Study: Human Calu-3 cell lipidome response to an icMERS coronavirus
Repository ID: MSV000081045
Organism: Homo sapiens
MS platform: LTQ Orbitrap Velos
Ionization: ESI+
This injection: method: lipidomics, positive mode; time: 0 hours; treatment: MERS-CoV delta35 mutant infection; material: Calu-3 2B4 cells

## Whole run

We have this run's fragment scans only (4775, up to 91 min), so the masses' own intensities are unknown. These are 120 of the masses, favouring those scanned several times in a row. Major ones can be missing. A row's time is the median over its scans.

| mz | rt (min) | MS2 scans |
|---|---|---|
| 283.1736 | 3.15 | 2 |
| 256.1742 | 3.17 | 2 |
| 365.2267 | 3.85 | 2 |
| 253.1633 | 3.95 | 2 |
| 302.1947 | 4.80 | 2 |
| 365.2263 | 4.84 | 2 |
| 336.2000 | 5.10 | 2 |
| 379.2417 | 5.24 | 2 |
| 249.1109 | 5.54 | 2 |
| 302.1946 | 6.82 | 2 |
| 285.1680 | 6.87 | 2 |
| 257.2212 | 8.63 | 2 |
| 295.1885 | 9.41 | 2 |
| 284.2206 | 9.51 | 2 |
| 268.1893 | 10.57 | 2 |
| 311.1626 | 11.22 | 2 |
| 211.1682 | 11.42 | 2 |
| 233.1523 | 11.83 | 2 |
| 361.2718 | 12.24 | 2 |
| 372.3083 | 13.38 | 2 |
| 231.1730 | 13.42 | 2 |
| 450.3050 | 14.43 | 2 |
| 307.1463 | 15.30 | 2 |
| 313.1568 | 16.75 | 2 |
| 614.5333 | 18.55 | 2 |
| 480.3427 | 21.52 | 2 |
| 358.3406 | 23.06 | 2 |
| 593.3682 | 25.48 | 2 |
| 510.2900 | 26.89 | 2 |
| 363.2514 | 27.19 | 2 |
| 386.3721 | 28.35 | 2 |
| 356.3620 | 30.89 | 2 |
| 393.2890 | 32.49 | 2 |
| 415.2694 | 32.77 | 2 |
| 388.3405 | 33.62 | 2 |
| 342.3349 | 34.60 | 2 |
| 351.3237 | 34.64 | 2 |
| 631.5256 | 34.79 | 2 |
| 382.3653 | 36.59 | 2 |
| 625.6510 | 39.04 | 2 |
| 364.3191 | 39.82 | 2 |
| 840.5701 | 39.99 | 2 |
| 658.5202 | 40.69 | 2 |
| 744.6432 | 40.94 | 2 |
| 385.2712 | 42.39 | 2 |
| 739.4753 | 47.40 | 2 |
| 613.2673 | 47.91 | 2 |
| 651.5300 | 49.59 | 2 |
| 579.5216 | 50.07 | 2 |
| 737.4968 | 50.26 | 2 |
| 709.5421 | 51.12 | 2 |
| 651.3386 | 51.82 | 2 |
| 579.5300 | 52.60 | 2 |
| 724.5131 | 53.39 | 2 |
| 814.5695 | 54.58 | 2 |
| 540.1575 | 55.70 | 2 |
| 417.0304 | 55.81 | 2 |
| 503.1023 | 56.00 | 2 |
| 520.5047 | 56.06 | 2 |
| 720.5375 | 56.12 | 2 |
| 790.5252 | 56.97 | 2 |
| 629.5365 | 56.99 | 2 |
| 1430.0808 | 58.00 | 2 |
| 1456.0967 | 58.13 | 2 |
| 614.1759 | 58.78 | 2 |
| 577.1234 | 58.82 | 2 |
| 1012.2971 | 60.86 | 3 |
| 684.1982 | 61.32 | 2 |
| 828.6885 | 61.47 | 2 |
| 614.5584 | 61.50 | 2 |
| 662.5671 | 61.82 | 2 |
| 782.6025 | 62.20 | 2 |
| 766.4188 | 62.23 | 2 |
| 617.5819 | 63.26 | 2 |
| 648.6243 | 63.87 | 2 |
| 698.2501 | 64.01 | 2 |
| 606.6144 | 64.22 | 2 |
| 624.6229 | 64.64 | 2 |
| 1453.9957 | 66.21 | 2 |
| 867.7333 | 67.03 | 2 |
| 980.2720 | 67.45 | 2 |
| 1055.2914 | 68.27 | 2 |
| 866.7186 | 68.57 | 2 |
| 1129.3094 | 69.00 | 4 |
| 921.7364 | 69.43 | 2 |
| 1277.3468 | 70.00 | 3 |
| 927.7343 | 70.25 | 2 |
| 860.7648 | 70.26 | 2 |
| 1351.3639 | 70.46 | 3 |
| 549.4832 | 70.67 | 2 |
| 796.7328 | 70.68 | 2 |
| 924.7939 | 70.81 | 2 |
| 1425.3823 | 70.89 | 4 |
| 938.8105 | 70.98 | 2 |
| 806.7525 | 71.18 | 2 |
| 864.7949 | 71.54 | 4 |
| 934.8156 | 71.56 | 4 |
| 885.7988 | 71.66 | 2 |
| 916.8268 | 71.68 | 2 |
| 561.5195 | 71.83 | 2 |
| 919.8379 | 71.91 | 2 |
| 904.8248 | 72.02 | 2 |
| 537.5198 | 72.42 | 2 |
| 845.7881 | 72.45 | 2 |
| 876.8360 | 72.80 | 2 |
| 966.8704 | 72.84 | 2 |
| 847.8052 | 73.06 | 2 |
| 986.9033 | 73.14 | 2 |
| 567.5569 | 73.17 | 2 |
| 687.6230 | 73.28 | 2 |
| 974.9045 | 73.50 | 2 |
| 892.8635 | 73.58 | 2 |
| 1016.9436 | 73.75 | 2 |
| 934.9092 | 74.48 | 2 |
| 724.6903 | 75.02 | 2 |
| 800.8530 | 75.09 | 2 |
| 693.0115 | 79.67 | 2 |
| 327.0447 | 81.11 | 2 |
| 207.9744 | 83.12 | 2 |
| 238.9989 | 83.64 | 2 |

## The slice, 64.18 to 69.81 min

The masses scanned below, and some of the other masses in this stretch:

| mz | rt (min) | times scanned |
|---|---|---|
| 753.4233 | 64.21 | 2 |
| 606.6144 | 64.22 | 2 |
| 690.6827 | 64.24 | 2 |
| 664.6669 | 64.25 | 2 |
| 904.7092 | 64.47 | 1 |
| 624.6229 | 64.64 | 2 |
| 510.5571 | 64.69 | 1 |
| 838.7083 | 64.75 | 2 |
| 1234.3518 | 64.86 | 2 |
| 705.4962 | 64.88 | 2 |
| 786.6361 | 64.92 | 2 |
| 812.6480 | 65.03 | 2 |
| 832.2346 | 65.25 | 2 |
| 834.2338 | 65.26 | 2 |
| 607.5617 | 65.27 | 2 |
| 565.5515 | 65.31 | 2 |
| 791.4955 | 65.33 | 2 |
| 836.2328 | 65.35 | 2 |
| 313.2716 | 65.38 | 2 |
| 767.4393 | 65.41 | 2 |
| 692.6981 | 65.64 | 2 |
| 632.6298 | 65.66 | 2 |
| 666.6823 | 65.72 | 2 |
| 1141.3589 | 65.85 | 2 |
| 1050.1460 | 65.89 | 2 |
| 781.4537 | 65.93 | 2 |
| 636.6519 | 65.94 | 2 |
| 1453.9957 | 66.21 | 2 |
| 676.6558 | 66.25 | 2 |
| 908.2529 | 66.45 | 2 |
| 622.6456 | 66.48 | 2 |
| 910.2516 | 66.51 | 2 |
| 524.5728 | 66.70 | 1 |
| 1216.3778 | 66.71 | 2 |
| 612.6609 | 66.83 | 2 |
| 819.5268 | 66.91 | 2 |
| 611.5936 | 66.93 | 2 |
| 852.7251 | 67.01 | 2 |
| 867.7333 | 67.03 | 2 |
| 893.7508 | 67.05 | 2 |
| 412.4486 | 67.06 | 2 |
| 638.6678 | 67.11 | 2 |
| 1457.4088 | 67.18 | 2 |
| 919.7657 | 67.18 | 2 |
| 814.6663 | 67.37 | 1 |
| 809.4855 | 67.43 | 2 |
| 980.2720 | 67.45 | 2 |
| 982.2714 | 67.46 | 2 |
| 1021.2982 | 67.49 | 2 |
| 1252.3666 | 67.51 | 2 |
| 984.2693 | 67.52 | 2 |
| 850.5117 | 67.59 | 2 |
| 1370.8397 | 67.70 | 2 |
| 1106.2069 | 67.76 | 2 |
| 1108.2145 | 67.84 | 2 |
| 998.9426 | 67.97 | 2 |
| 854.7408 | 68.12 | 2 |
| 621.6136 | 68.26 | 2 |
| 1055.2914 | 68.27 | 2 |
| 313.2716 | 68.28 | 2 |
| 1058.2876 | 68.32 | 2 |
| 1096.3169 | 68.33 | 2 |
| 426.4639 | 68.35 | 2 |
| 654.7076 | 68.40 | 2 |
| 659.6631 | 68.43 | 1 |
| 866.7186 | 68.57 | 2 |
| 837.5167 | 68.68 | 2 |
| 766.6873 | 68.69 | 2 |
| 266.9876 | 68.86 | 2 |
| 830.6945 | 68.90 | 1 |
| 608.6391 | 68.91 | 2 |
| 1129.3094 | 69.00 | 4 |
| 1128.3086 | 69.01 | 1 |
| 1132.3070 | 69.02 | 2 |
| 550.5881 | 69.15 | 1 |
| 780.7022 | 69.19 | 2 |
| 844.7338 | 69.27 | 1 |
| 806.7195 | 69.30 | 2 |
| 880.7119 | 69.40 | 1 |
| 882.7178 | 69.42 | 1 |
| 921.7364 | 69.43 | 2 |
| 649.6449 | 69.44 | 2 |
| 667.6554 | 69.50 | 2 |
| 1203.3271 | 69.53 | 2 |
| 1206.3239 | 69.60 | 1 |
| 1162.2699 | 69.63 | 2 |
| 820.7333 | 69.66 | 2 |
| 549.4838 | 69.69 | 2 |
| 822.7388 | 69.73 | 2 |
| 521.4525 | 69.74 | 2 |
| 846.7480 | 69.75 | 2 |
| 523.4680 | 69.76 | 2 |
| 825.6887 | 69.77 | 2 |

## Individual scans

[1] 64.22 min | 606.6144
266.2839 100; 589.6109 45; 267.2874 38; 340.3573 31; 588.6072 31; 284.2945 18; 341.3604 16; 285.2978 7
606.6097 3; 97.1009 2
C40H80NO2+; most likely C40H79NO2 as [M+H]+. No structure assigned.
Peaks: m/z 266.2839 C18H36N+ | m/z 284.2945 C18H38NO+ | m/z 340.3573 C22H46NO+ | m/z 588.6072 C40H78NO+ | m/z 606.6097 C40H80NO2+ precursor

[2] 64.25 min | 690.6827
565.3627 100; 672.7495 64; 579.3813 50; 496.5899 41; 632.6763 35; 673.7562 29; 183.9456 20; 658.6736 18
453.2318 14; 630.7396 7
Reads as inorganic or metal-containing ion.

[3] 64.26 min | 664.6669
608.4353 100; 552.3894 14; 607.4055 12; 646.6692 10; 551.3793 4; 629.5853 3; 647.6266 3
Reads as inorganic or metal-containing ion. A better scan would help confirm this.

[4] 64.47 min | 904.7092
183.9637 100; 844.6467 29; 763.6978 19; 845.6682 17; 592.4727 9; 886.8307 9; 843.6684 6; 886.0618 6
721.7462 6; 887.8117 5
Tentative composition C54H99NO7P+.
Peaks: m/z 183.9637 C2H3NO7P+ | m/z 763.6978 C52H91O3+

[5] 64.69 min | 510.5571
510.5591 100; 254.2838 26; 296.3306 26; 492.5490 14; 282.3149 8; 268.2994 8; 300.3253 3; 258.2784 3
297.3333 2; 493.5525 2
C34H72NO+; most likely C34H71NO as [M+H]+. No structure assigned. Likely class: Organonitrogen compounds.
Peaks: m/z 254.2838 C17H36N+ | m/z 258.2784 C16H36NO+ | m/z 268.2994 C18H38N+ | m/z 282.3149 C19H40N+ | m/z 296.3306 C20H42N+ | m/z 300.3253 C19H42NO+ | m/z 492.5490 C34H70N+ | m/z 510.5591 C34H72NO+ precursor

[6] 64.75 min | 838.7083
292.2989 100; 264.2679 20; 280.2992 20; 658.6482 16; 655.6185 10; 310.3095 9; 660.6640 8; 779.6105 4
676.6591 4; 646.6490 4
C50H96NO8+; most likely C50H95NO8 as [M+H]+. No structure assigned. Likely class: Sphingolipids.
Peaks: m/z 264.2679 C18H34N+ | m/z 280.2992 C19H38N+ | m/z 292.2989 C20H38N+ | m/z 310.3095 C20H40NO+ | m/z 655.6185 C41H83O5+ | m/z 658.6482 C44H84NO2+ | m/z 660.6640 C44H86NO2+

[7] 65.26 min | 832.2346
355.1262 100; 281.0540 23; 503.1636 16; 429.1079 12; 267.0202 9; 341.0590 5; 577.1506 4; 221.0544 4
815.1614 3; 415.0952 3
Reads as siloxane background ion. A better scan would help confirm this.

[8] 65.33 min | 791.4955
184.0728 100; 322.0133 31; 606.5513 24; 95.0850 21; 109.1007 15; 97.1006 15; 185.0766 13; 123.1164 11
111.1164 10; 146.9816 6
Fragments with one fitting formula: 123.1164 C9H15+, 111.1164 C8H15+, 109.1007 C8H13+, 97.1006 C7H13+, 95.0850 C7H11+. No formula scored well. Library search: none.

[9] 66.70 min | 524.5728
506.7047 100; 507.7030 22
Reads as inorganic or metal-containing ion.

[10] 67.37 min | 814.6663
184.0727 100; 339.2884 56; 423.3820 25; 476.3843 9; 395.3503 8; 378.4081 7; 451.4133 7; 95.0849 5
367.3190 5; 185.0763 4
Ion formula C47H93NO7P+; adduct and structure open. Likely class: Glycerophospholipids.
Peaks: m/z 95.0849 C7H11+ | m/z 184.0727 C5H15NO4P+ | m/z 339.2884 C21H39O3+ | m/z 367.3190 C23H43O3+ | m/z 378.4081 C26H52N+ | m/z 395.3503 C25H47O3+ | m/z 423.3820 C27H51O3+ | m/z 451.4133 C29H55O3+ | m/z 476.3843 C26H55NO4P+

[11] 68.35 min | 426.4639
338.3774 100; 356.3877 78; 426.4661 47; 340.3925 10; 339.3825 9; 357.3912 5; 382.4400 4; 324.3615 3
Ion formula C28H60NO+; adduct and structure open. Likely class: Organonitrogen compounds.
Peaks: m/z 338.3774 C23H48N+ | m/z 340.3925 C23H50N+ | m/z 356.3877 C23H50NO+ | m/z 382.4400 C26H56N+ | m/z 426.4661 C28H60NO+ precursor

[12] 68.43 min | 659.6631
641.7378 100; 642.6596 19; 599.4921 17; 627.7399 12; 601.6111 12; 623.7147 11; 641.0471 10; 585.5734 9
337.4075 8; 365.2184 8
Reads as inorganic or metal-containing ion.

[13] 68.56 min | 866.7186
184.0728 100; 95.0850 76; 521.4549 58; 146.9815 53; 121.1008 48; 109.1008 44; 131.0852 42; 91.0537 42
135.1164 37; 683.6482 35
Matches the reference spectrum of TG 52:7: C55H92O6, ion [M+NH4]+. Only the total of carbons and double bonds is known. Class: triacylglycerol.
Peaks: m/z 91.0537 C7H7+ | m/z 95.0850 C7H11+ | m/z 109.1008 C8H13+ | m/z 121.1008 C9H13+ | m/z 131.0852 C10H11+ | m/z 135.1164 C10H15+ | m/z 521.4549 C33H61O4+ | m/z 683.6482 C50H83+

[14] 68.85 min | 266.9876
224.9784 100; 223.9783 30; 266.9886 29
Reads as inorganic or metal-containing ion.

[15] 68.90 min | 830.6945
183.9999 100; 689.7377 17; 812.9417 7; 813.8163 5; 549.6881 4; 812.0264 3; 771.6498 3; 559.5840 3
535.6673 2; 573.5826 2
Tentative composition C48H97NO7P+.
Peaks: m/z 183.9999 C3H7NO6P+

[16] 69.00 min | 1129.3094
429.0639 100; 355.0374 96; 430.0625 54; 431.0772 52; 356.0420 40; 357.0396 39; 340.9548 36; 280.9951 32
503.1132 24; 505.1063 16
Reads as siloxane background ion. A better scan would help confirm this.

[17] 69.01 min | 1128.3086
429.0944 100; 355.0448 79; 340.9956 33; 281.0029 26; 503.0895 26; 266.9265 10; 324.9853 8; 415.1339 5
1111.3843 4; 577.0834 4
Reads as siloxane background ion. A better scan would help confirm this.

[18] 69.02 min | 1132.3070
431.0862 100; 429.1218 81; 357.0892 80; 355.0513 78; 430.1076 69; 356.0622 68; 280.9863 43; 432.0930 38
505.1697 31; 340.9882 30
Reads as siloxane background ion. A better scan would help confirm this.

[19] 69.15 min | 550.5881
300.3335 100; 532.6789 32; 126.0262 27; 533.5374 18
Tentative composition C37H76NO+. A better scan would help confirm this.

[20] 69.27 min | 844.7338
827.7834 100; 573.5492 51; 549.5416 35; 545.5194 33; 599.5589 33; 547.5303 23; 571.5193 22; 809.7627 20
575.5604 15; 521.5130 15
Tentative composition C53H98NO6+.

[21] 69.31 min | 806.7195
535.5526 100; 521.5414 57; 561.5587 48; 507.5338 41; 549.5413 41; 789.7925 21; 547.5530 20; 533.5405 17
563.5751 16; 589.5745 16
Tentative composition C50H96NO6+. A better scan would help confirm this.

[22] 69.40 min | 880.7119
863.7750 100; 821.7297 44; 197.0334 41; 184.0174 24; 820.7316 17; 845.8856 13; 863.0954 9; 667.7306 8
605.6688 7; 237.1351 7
Tentative composition C52H99NO7P+. A better scan would help confirm this.

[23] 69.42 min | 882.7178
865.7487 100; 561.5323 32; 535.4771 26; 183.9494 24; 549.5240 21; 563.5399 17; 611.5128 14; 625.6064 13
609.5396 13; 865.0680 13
Tentative composition C52H99NO7P+. The selected precursor is its M+2 isotope peak.

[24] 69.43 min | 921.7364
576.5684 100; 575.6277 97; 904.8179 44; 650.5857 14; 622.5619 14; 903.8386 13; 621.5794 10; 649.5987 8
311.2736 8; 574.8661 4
Tentative composition C54H102N2O7P+. This ion alone may not settle the call.

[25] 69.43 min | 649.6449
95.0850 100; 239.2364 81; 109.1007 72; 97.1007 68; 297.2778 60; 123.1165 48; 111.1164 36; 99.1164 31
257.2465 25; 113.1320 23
Tentative formulas, best first: C43H85O3+ 0.88. The first would be C43H84O3 as [M+H]+. If C43H85O3+: fragment formulas: 297.2778 C19H37O2+, 257.2465 C16H33O2+, 239.2364 C16H31O+, 123.1165 C9H15+, 113.1320 C8H17+, 111.1164 C8H15+, 109.1007 C8H13+, 99.1164 C7H15+, 97.1007 C7H13+, 95.0850 C7H11+. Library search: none.

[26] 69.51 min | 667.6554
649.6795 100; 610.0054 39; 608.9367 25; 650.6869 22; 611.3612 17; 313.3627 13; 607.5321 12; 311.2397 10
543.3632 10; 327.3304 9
Tentative composition C43H87O4+. A better scan would help confirm this.

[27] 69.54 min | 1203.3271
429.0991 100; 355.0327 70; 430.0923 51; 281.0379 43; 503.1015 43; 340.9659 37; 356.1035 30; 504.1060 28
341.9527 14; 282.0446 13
Reads as siloxane background ion. A better scan would help confirm this.

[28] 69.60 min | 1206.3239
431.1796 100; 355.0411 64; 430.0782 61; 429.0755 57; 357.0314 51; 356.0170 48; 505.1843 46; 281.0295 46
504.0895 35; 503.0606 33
Reads as siloxane background ion. A better scan would help confirm this.

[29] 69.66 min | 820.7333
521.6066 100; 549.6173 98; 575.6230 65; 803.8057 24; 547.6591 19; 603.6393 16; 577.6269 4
Tentative composition C51H98NO6+. A better scan would help confirm this.

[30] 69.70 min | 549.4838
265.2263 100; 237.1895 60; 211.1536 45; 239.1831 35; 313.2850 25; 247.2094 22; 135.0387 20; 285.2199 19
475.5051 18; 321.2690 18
Tentative composition C35H65O4+. A better scan would help confirm this.

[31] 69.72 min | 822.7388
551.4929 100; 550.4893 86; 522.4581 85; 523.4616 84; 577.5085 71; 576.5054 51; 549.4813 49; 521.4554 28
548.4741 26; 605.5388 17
Tentative composition C51H98NO6+. The selected precursor is its M+2 isotope peak.

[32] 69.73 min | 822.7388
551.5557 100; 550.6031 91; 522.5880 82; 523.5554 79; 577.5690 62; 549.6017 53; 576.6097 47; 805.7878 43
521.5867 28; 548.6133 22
Tentative composition C51H98NO6+. The selected precursor is its M+2 isotope peak.

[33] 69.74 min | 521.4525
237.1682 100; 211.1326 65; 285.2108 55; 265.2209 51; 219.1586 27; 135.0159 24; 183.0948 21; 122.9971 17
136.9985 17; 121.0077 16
Ion formula C33H61O4+; adduct and structure open. A better scan would help confirm this.

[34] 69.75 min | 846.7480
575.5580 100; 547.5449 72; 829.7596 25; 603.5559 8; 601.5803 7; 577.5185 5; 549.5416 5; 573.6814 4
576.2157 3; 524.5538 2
Ion formula C53H100NO6+; adduct and structure open. A better scan would help confirm this.

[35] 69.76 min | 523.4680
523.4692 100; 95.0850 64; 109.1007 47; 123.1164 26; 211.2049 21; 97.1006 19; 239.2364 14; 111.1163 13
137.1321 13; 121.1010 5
Tentative composition C33H63O4+.
Peaks: m/z 95.0850 C7H11+ | m/z 97.1006 C7H13+ | m/z 109.1007 C8H13+ | m/z 111.1163 C8H15+ | m/z 121.1010 C9H13+ | m/z 123.1164 C9H15+ | m/z 137.1321 C10H17+ | m/z 211.2049 C14H27O+ | m/z 239.2364 C16H31O+ | m/z 523.4692 C33H63O4+ precursor

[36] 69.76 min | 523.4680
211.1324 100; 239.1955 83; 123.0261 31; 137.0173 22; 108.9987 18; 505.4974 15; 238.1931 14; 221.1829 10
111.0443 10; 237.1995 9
Ion formula C33H63O4+; adduct and structure open. A better scan would help confirm this.

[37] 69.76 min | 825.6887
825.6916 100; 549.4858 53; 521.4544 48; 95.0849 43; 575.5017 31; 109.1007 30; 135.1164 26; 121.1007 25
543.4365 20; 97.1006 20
C51H94NaO6+; most likely C51H94O6 as [M+Na]+. No structure assigned. Likely class: Glycerolipids.
Peaks: m/z 95.0849 C7H11+ | m/z 97.1006 C7H13+ | m/z 109.1007 C8H13+ | m/z 121.1007 C9H13+ | m/z 135.1164 C10H15+ | m/z 825.6916 C51H94NaO6+ precursor

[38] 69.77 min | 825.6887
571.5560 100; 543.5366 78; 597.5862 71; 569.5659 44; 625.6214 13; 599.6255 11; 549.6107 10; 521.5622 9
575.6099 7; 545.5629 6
Tentative composition C51H94NaO6+. A better scan would help confirm this.

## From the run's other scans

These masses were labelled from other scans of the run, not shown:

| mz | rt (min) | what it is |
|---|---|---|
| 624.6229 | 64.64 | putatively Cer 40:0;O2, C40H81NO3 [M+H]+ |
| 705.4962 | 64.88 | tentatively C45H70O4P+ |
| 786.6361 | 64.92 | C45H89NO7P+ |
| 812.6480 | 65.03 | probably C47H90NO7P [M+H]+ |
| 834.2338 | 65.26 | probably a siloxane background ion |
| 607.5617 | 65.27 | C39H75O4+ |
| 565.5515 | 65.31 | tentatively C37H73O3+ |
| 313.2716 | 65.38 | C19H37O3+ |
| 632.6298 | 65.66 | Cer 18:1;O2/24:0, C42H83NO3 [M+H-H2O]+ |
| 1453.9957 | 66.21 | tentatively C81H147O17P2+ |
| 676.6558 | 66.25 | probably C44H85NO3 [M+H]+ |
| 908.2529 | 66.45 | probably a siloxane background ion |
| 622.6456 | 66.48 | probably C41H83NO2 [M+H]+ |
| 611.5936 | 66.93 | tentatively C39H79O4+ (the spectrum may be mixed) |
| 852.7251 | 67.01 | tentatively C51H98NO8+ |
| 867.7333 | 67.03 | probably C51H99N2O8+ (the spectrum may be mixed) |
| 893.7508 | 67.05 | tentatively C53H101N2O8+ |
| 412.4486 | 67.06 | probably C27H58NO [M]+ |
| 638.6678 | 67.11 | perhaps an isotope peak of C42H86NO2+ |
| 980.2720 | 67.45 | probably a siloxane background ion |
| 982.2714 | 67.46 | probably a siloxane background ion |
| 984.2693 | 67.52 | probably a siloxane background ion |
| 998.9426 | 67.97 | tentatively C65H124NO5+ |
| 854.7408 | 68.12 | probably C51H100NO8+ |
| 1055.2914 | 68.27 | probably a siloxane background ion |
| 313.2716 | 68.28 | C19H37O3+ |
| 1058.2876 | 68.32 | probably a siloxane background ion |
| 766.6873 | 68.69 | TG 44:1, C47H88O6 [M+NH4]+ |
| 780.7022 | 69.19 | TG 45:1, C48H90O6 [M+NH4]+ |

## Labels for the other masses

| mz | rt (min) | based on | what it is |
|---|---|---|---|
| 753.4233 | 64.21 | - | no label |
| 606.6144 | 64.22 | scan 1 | probably C40H79NO2 [M+H]+ |
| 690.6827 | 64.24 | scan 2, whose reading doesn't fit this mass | no label |
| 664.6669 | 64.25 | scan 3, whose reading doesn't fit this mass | no label |
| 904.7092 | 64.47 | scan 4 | tentatively C54H99NO7P+ |
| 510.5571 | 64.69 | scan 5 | probably C34H71NO [M+H]+ |
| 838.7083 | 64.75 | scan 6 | probably C50H95NO8 [M+H]+ |
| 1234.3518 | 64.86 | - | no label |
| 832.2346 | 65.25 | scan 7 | probably a siloxane background ion |
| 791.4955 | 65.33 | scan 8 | no label |
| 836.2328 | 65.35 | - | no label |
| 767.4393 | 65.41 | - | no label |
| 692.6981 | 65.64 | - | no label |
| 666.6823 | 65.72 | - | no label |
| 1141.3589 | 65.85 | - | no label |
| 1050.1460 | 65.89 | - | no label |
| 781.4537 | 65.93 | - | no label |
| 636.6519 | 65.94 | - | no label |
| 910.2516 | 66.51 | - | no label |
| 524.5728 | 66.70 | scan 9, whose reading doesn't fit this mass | no label |
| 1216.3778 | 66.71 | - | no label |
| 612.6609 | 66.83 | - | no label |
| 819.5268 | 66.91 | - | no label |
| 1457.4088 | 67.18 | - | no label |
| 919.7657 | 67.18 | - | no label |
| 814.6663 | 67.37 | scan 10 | C47H93NO7P+ |
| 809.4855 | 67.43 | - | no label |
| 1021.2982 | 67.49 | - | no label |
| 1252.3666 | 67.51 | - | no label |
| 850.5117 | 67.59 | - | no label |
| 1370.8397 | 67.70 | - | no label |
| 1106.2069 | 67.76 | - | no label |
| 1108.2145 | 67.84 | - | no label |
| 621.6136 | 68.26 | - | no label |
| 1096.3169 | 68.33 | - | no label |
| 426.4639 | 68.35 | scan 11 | C28H60NO+ |
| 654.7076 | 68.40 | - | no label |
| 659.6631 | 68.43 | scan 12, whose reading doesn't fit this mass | no label |
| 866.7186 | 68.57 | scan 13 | putatively TG 52:7, C55H92O6 [M+NH4]+ |
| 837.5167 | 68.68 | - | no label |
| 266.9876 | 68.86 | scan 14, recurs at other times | probably an inorganic or metal-containing ion (perhaps background, or a peak's tail) |
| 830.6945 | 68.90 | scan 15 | tentatively C48H97NO7P+ |
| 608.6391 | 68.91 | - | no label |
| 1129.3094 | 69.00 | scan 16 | probably a siloxane background ion |
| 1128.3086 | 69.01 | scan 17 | probably a siloxane background ion |
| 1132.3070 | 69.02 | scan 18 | probably a siloxane background ion |
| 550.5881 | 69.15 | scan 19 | tentatively C37H76NO+ |
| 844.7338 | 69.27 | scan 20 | tentatively C53H98NO6+ |
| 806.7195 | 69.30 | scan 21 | tentatively C50H96NO6+ |
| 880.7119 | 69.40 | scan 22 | tentatively C52H99NO7P+ |
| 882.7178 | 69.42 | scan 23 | perhaps an isotope peak of C52H99NO7P+ |
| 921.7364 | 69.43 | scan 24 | tentatively C54H102N2O7P+ |
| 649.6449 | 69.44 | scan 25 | no label |
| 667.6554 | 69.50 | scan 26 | tentatively C43H87O4+ |
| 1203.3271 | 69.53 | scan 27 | probably a siloxane background ion |
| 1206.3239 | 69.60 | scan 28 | probably a siloxane background ion |
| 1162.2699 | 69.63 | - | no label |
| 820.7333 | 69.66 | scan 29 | tentatively C51H98NO6+ |
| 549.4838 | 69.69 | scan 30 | tentatively C35H65O4+ |
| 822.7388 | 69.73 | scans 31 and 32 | perhaps an isotope peak of C51H98NO6+ |
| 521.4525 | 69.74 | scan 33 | probably C33H61O4+ |
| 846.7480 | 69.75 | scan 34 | probably C53H100NO6+ |
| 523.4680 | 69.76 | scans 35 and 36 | tentatively C33H63O4+ |
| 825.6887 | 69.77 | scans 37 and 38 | probably C51H94O6 [M+Na]+ |